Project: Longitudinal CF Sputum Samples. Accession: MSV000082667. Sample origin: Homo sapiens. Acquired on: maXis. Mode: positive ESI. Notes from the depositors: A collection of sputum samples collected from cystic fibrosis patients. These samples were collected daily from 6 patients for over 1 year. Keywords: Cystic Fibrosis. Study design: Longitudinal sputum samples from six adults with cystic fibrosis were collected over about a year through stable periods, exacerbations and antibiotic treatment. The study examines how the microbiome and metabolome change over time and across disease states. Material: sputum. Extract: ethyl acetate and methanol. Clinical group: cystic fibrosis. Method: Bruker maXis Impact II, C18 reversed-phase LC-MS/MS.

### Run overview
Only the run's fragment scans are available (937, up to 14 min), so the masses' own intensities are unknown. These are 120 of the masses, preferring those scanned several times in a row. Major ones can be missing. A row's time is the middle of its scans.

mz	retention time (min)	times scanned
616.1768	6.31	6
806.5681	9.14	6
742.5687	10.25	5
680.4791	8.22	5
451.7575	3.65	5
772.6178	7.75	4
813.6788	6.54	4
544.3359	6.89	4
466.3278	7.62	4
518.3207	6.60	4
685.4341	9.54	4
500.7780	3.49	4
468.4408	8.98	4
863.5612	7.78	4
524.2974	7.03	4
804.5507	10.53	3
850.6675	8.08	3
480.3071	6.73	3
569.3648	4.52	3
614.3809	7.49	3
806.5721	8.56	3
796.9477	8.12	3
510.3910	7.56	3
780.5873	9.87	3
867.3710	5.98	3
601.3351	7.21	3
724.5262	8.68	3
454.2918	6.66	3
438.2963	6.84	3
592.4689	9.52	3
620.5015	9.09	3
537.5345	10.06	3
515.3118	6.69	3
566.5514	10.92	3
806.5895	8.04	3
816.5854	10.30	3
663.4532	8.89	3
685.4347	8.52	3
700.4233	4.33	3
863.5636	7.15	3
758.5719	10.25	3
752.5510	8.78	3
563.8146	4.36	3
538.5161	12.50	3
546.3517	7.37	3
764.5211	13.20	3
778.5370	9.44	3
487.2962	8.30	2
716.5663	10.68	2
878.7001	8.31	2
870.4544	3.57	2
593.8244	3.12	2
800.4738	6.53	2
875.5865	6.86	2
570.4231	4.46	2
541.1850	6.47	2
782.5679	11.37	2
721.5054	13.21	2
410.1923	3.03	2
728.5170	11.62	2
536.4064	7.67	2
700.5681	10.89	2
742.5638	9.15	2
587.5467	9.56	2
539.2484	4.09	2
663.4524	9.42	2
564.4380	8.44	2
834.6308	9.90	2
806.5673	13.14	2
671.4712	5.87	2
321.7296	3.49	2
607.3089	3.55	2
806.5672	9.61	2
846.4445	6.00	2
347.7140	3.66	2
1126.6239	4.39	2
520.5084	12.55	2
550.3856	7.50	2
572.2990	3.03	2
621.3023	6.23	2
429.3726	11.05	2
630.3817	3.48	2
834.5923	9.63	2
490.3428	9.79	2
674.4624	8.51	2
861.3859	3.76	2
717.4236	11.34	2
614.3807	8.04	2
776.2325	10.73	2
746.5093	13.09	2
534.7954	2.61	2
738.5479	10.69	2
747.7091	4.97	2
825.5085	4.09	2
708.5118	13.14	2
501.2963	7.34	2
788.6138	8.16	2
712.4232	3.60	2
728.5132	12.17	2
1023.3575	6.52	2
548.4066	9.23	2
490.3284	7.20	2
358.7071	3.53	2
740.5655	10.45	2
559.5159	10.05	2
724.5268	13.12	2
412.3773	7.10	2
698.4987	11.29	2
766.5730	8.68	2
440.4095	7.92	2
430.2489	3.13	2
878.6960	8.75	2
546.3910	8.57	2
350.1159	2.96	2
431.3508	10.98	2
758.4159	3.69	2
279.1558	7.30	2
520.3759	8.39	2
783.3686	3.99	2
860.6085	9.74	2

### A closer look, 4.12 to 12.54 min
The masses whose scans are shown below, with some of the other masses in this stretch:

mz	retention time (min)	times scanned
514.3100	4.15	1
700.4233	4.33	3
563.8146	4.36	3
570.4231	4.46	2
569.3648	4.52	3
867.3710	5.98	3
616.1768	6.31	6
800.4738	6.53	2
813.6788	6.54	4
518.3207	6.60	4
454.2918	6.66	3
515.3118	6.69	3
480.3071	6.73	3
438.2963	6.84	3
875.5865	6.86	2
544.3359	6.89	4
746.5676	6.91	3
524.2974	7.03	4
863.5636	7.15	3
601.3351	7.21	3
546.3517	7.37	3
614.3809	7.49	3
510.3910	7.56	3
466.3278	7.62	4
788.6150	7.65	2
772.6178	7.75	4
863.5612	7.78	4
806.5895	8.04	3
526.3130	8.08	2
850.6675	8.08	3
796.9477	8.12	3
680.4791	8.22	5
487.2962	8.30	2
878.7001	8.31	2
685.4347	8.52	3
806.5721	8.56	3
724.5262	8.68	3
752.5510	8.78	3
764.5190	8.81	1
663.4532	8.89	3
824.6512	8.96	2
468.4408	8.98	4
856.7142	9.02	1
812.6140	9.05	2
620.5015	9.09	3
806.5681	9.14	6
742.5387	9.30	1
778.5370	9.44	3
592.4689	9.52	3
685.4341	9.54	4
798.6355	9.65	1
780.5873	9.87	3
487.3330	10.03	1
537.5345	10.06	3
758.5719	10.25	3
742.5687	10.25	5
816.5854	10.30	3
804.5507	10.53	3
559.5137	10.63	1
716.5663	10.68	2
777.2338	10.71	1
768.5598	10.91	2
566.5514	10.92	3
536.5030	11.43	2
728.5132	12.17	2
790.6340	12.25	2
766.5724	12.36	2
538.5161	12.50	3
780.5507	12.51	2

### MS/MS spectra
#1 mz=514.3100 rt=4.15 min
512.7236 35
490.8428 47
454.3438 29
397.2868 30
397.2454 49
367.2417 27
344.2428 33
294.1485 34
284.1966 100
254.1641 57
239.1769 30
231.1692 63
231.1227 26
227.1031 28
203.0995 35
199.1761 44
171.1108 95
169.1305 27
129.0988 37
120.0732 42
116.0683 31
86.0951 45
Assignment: Fragments with one fitting formula: 86.0951 C5H12N+. Often a marker: 86.0951 (leucine or isoleucine immonium); isomers are possible. Formula: undetermined. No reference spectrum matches.

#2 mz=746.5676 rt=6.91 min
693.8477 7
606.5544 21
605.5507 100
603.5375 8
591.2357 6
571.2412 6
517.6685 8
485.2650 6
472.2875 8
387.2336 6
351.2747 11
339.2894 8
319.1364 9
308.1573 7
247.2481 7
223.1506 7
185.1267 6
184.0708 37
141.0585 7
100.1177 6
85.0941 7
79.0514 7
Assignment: The ion is C41H81NO8P+. Estimated probability 0.99. Likely class: Glycerophospholipids.
Assigned peaks:
m/z 339.2894 C21H39O3+
m/z 603.5375 C39H71O4+
m/z 605.5507 C39H73O4+

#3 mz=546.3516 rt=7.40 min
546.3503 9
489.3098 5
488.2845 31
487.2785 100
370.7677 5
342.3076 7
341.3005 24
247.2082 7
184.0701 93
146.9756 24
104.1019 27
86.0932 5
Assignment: The ion is C26H54NNaO7P+. Estimated probability 1.00. Likely class: Glycerophospholipids.
Assigned peaks:
m/z 487.2785 C23H45NaO7P+
m/z 546.3503 precursor

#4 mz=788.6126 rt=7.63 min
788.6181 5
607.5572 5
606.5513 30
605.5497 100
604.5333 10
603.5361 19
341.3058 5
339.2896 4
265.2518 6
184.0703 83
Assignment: The ion is C44H87NO8P+. Estimated probability 0.98. Likely class: Glycerophospholipids.
Assigned peaks:
m/z 265.2518 C18H33O+
m/z 339.2896 C21H39O3+
m/z 341.3058 C21H41O3+
m/z 603.5361 C39H71O4+
m/z 605.5497 C39H73O4+
m/z 788.6181 precursor

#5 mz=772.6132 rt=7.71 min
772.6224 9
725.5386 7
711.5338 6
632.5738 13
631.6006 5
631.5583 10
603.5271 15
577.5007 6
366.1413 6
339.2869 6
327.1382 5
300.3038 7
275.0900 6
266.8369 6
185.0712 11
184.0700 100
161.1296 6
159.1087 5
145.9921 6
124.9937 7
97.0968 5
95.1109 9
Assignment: Best ion formula, uncertain: C44H87NO7P+. This scan alone may not settle the call.

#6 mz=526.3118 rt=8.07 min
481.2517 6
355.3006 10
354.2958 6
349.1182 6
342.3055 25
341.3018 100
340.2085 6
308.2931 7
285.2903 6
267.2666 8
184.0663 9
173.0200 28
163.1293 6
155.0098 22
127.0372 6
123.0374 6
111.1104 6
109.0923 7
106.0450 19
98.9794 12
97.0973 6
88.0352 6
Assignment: The ion is C24H49NO9P+. Estimated probability 0.99. Likely class: Glycerophospholipids.
Assigned peaks:
m/z 127.0372 C6H7O3+
m/z 155.0098 C3H8O5P+
m/z 173.0200 C3H10O6P+
m/z 267.2666 C18H35O+
m/z 308.2931 C20H38NO+
m/z 341.3018 C21H41O3+
m/z 481.2517 C22H42O9P+

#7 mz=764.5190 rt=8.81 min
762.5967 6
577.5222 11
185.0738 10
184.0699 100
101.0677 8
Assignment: The ion is C41H76NNaO8P+. Estimated probability 0.94. Likely class: Glycerophospholipids. This ion alone may not settle the call.
Assigned peaks:
m/z 577.5222 C37H69O4+

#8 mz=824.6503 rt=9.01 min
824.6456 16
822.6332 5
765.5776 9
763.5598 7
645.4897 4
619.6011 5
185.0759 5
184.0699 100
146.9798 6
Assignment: Best ion formula, uncertain: C48H91NO7P+. This scan alone may not settle the call.

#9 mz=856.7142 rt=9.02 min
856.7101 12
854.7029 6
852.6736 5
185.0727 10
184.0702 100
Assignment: Best ion formula, uncertain: C50H99NO7P+. This scan alone may not settle the call.

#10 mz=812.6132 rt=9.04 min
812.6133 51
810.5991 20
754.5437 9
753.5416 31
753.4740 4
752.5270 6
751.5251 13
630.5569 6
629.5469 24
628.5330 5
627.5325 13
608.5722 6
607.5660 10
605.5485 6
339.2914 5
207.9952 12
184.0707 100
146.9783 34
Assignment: The ion is C46H87NO8P+.

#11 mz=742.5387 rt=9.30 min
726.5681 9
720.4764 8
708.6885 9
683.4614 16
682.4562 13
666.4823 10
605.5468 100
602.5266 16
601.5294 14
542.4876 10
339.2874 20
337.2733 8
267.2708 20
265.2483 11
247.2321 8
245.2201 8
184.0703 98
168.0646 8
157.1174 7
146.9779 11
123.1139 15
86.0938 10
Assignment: Best ion formula, uncertain: C41H77NO8P+.
Assigned peaks:
m/z 168.0646 C8H10NO3+
m/z 337.2733 C21H37O3+
m/z 339.2874 C21H39O3+
m/z 601.5294 C36H74O4P+
m/z 602.5266 C35H73NO4P+
m/z 605.5468 C39H73O4+
m/z 666.4823 C38H69NO6P+
m/z 683.4614 C38H68O8P+

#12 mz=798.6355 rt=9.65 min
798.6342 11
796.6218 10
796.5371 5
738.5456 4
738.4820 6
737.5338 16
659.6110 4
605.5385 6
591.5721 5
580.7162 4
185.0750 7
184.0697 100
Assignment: Best ion formula, uncertain: C46H89NO7P+.

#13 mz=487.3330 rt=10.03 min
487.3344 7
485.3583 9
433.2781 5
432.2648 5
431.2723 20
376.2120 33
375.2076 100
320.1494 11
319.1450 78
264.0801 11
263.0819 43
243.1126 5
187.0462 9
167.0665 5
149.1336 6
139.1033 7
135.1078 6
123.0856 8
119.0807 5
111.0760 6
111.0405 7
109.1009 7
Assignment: Likely formula C30H47O3P ([M+H]+, ion C30H48O3P+). Estimated probability 0.93. Likely class: Benzene and substituted derivatives.
Assigned peaks:
m/z 109.1009 C8H13+
m/z 149.1336 C11H17+
m/z 243.1126 C12H20O3P+
m/z 263.0819 C14H16O3P+
m/z 319.1450 C18H24O3P+
m/z 375.2076 C22H32O3P+
m/z 431.2723 C26H40O3P+
m/z 487.3344 precursor
Chance of each structure for C30H47O3P [M+H]+:
CCP(=O)(Oc1ccc(C(C)(C)C)cc1C(C)(C)C)Oc1ccc(C(C)(C)C)cc1C(C)(C)C (in silico): 0.08
bis(2,4-ditert-butyl-6-methylphenyl) hydrogen phosphite, Cc1cc(C(C)(C)C)cc(C(C)(C)C)c1OP(O)Oc1c(C)cc(C(C)(C)C)cc1C(C)(C)C: 0.06
bis(2,4-ditert-butylphenyl) ethyl phosphite, CCOP(Oc1ccc(C(C)(C)C)cc1C(C)(C)C)Oc1ccc(C(C)(C)C)cc1C(C)(C)C: 0.04
bis(2,6-ditert-butyl-4-methylphenyl) hydrogen phosphite, Cc1cc(C(C)(C)C)c(OP(O)Oc2c(C(C)(C)C)cc(C)cc2C(C)(C)C)c(C(C)(C)C)c1: 0.04
not listed: 0.78

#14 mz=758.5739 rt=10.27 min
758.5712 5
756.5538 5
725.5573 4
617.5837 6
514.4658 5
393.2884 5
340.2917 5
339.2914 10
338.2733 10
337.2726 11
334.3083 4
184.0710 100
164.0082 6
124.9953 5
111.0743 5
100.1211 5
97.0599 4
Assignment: Best ion formula, uncertain: C42H81NO8P+. This scan alone may not settle the call. Estimated probability 0.76.
Assigned peaks:
m/z 334.3083 C22H40NO+
m/z 337.2726 C21H37O3+
m/z 617.5837 C41H77O3+
m/z 758.5712 precursor

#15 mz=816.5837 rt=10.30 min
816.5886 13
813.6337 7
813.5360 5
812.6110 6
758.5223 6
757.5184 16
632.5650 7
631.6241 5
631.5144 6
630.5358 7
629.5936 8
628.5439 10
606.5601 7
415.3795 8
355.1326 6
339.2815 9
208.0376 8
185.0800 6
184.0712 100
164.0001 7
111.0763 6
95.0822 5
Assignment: The ion is C46H84NNaO7P+. Estimated probability 0.91. Likely class: Glycerophospholipids. This ion alone may not settle the call.
Assigned peaks:
m/z 111.0763 C5H12NaO+
m/z 185.0800 C9H13O4+
m/z 757.5184 C43H75NaO7P+
m/z 816.5886 precursor

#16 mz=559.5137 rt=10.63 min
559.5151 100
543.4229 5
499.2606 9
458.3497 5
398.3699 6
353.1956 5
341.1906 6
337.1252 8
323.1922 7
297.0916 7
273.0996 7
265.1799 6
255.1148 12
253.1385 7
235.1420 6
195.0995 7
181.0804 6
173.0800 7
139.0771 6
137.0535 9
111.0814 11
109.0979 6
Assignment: Best ion formula, uncertain: C34H68N2NaO2+. This ion alone may not settle the call.

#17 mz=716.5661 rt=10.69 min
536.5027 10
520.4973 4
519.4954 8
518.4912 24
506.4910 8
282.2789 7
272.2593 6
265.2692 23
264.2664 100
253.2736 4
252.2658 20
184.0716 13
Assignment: Likely formula C40H77NO9 ([M+H]+, ion C40H78NO9+). Estimated probability 0.97. Likely class: Sphingolipids.
Assigned peaks:
m/z 252.2658 C17H34N+
m/z 264.2664 C18H34N+
m/z 272.2593 C16H34NO2+
m/z 282.2789 C18H36NO+
m/z 506.4910 C33H64NO2+
m/z 518.4912 C34H64NO2+
m/z 536.5027 C34H66NO3+

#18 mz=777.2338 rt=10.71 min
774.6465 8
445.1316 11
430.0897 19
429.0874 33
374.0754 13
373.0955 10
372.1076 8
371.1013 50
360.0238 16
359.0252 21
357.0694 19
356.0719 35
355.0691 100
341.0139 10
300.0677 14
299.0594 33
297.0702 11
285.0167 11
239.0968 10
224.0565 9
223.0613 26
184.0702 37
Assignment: Likely siloxane background ion. Estimated probability 0.95.

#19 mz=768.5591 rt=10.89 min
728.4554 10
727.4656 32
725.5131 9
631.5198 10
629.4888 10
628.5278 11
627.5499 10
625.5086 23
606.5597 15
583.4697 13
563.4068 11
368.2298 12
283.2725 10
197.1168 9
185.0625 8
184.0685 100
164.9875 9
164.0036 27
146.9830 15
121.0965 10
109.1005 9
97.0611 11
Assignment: Best ion formula, uncertain: C43H79NO8P+. This scan alone may not settle the call.

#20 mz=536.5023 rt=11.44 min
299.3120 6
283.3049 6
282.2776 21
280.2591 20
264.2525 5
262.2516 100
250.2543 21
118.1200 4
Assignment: Likely formula C34H65NO3 ([M+H]+, ion C34H66NO3+). Estimated probability 0.91. Likely class: Sphingolipids.
Assigned peaks:
m/z 250.2543 C17H32N+
m/z 262.2516 C18H32N+
m/z 282.2776 C18H36NO+

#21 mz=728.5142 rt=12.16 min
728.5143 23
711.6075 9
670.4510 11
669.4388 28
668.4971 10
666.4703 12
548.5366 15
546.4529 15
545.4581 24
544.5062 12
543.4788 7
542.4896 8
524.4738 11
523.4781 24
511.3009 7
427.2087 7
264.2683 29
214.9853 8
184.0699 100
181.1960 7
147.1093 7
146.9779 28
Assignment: Best ion formula, uncertain: C40H75NO8P+. This scan alone may not settle the call.

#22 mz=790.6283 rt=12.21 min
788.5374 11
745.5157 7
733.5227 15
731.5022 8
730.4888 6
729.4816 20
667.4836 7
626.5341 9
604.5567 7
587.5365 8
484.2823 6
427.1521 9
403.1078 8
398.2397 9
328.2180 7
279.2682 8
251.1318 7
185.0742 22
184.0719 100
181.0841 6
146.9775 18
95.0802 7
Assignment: The ion is C44H89NO8P+. Estimated probability 0.98. Likely class: Glycerophospholipids.
Assigned peaks:
m/z 181.0841 C10H13O3+
m/z 279.2682 C19H35O+

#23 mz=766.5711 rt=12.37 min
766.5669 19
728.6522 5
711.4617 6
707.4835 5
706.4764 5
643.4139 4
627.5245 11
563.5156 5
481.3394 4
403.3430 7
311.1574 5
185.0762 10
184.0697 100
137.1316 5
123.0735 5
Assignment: The ion is C44H81NO7P+.

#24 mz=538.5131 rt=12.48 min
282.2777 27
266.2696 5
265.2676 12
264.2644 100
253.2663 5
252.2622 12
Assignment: The ion is C34H68NO3+. This scan alone may not settle the call. Some main peaks are unassigned, so the spectrum may be mixed.

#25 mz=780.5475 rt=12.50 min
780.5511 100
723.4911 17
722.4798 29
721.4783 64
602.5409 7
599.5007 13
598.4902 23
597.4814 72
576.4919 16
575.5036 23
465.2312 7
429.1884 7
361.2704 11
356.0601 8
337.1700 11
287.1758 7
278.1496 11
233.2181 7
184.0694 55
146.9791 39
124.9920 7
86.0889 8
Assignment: A weak lead: PC 34:2, C42H80NO8P, [M+Na]+. Estimated probability 0.64.
Assigned peaks:
m/z 721.4783 C39H71NaO8P+
m/z 723.4911 C39H73NaO8P+
m/z 780.5511 precursor

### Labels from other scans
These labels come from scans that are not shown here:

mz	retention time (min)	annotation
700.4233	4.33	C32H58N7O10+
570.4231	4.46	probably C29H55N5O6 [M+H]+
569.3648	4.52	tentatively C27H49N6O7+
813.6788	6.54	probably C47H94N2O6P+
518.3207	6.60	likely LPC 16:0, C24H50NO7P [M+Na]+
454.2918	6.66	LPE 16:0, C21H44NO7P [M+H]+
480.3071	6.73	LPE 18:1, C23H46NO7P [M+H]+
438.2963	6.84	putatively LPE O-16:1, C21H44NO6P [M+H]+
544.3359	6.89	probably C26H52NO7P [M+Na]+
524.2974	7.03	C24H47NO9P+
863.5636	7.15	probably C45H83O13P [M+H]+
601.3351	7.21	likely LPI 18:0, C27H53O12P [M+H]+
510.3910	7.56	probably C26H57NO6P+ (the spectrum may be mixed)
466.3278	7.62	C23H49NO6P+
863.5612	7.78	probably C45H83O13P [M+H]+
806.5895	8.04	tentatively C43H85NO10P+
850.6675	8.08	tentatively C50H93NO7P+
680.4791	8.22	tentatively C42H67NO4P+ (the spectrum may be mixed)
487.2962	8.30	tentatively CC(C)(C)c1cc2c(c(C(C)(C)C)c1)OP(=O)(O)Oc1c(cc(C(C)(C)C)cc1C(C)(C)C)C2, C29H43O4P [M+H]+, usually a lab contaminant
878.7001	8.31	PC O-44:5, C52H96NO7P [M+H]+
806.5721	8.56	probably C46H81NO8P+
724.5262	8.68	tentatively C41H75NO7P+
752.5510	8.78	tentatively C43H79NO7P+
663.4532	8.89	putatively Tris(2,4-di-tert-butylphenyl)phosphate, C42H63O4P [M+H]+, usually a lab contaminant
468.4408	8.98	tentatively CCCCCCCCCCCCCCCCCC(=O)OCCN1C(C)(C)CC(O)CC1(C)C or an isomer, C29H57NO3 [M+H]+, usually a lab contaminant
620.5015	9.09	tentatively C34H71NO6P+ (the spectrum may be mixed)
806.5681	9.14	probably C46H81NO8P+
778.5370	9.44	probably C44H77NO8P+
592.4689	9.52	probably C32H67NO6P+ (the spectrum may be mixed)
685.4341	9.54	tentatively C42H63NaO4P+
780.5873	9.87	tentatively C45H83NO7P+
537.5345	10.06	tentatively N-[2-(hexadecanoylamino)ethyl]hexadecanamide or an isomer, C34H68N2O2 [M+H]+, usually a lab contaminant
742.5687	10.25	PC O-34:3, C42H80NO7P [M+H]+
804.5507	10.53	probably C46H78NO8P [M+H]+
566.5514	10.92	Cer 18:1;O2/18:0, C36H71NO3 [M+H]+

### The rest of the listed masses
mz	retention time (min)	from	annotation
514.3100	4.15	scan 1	unknown
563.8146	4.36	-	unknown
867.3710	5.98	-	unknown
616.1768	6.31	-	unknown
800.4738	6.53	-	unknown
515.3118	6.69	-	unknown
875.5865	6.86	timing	probably [2M+H]+ of the molecule that gives 438.2963 (putatively LPE O-16:1)
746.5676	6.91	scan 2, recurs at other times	C41H81NO8P+ (perhaps background, or a peak's tail)
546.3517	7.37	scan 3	C26H54NNaO7P+
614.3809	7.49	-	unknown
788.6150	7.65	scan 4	C44H87NO8P+
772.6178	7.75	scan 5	tentatively C44H87NO7P+
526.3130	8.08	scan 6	C24H49NO9P+
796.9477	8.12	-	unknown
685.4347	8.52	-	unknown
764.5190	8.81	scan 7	probably C41H76NNaO8P+
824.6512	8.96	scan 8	tentatively C48H91NO7P+
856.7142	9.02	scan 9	tentatively C50H99NO7P+
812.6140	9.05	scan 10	probably C46H87NO8P+
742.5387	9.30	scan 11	tentatively C41H77NO8P+
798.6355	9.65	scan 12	tentatively C46H89NO7P+
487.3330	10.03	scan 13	probably C30H47O3P [M+H]+
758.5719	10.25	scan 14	tentatively C42H81NO8P+
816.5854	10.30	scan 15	probably C46H84NNaO7P+
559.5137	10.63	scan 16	tentatively C34H68N2NaO2+
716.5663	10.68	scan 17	probably C40H77NO9 [M+H]+
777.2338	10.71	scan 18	probably a siloxane background ion
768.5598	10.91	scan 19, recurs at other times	tentatively C43H79NO8P+ (perhaps background, or a peak's tail)
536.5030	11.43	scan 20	probably C34H65NO3 [M+H]+
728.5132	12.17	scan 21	tentatively C40H75NO8P+
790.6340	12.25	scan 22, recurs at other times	C44H89NO8P+ (perhaps background, or a peak's tail)
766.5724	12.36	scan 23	probably C44H81NO7P+
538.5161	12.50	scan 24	probably C34H68NO3+ (the spectrum may be mixed)
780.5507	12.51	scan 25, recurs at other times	tentatively PC 34:2, C42H80NO8P [M+Na]+ (perhaps background, or a peak's tail)

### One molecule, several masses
- At 6.84 min, 2 masses probably come from one molecule, putatively LPE O-16:1 (C21H44NO6P): 438.2963 [M+H]+ and 875.5865 [2M+H]+.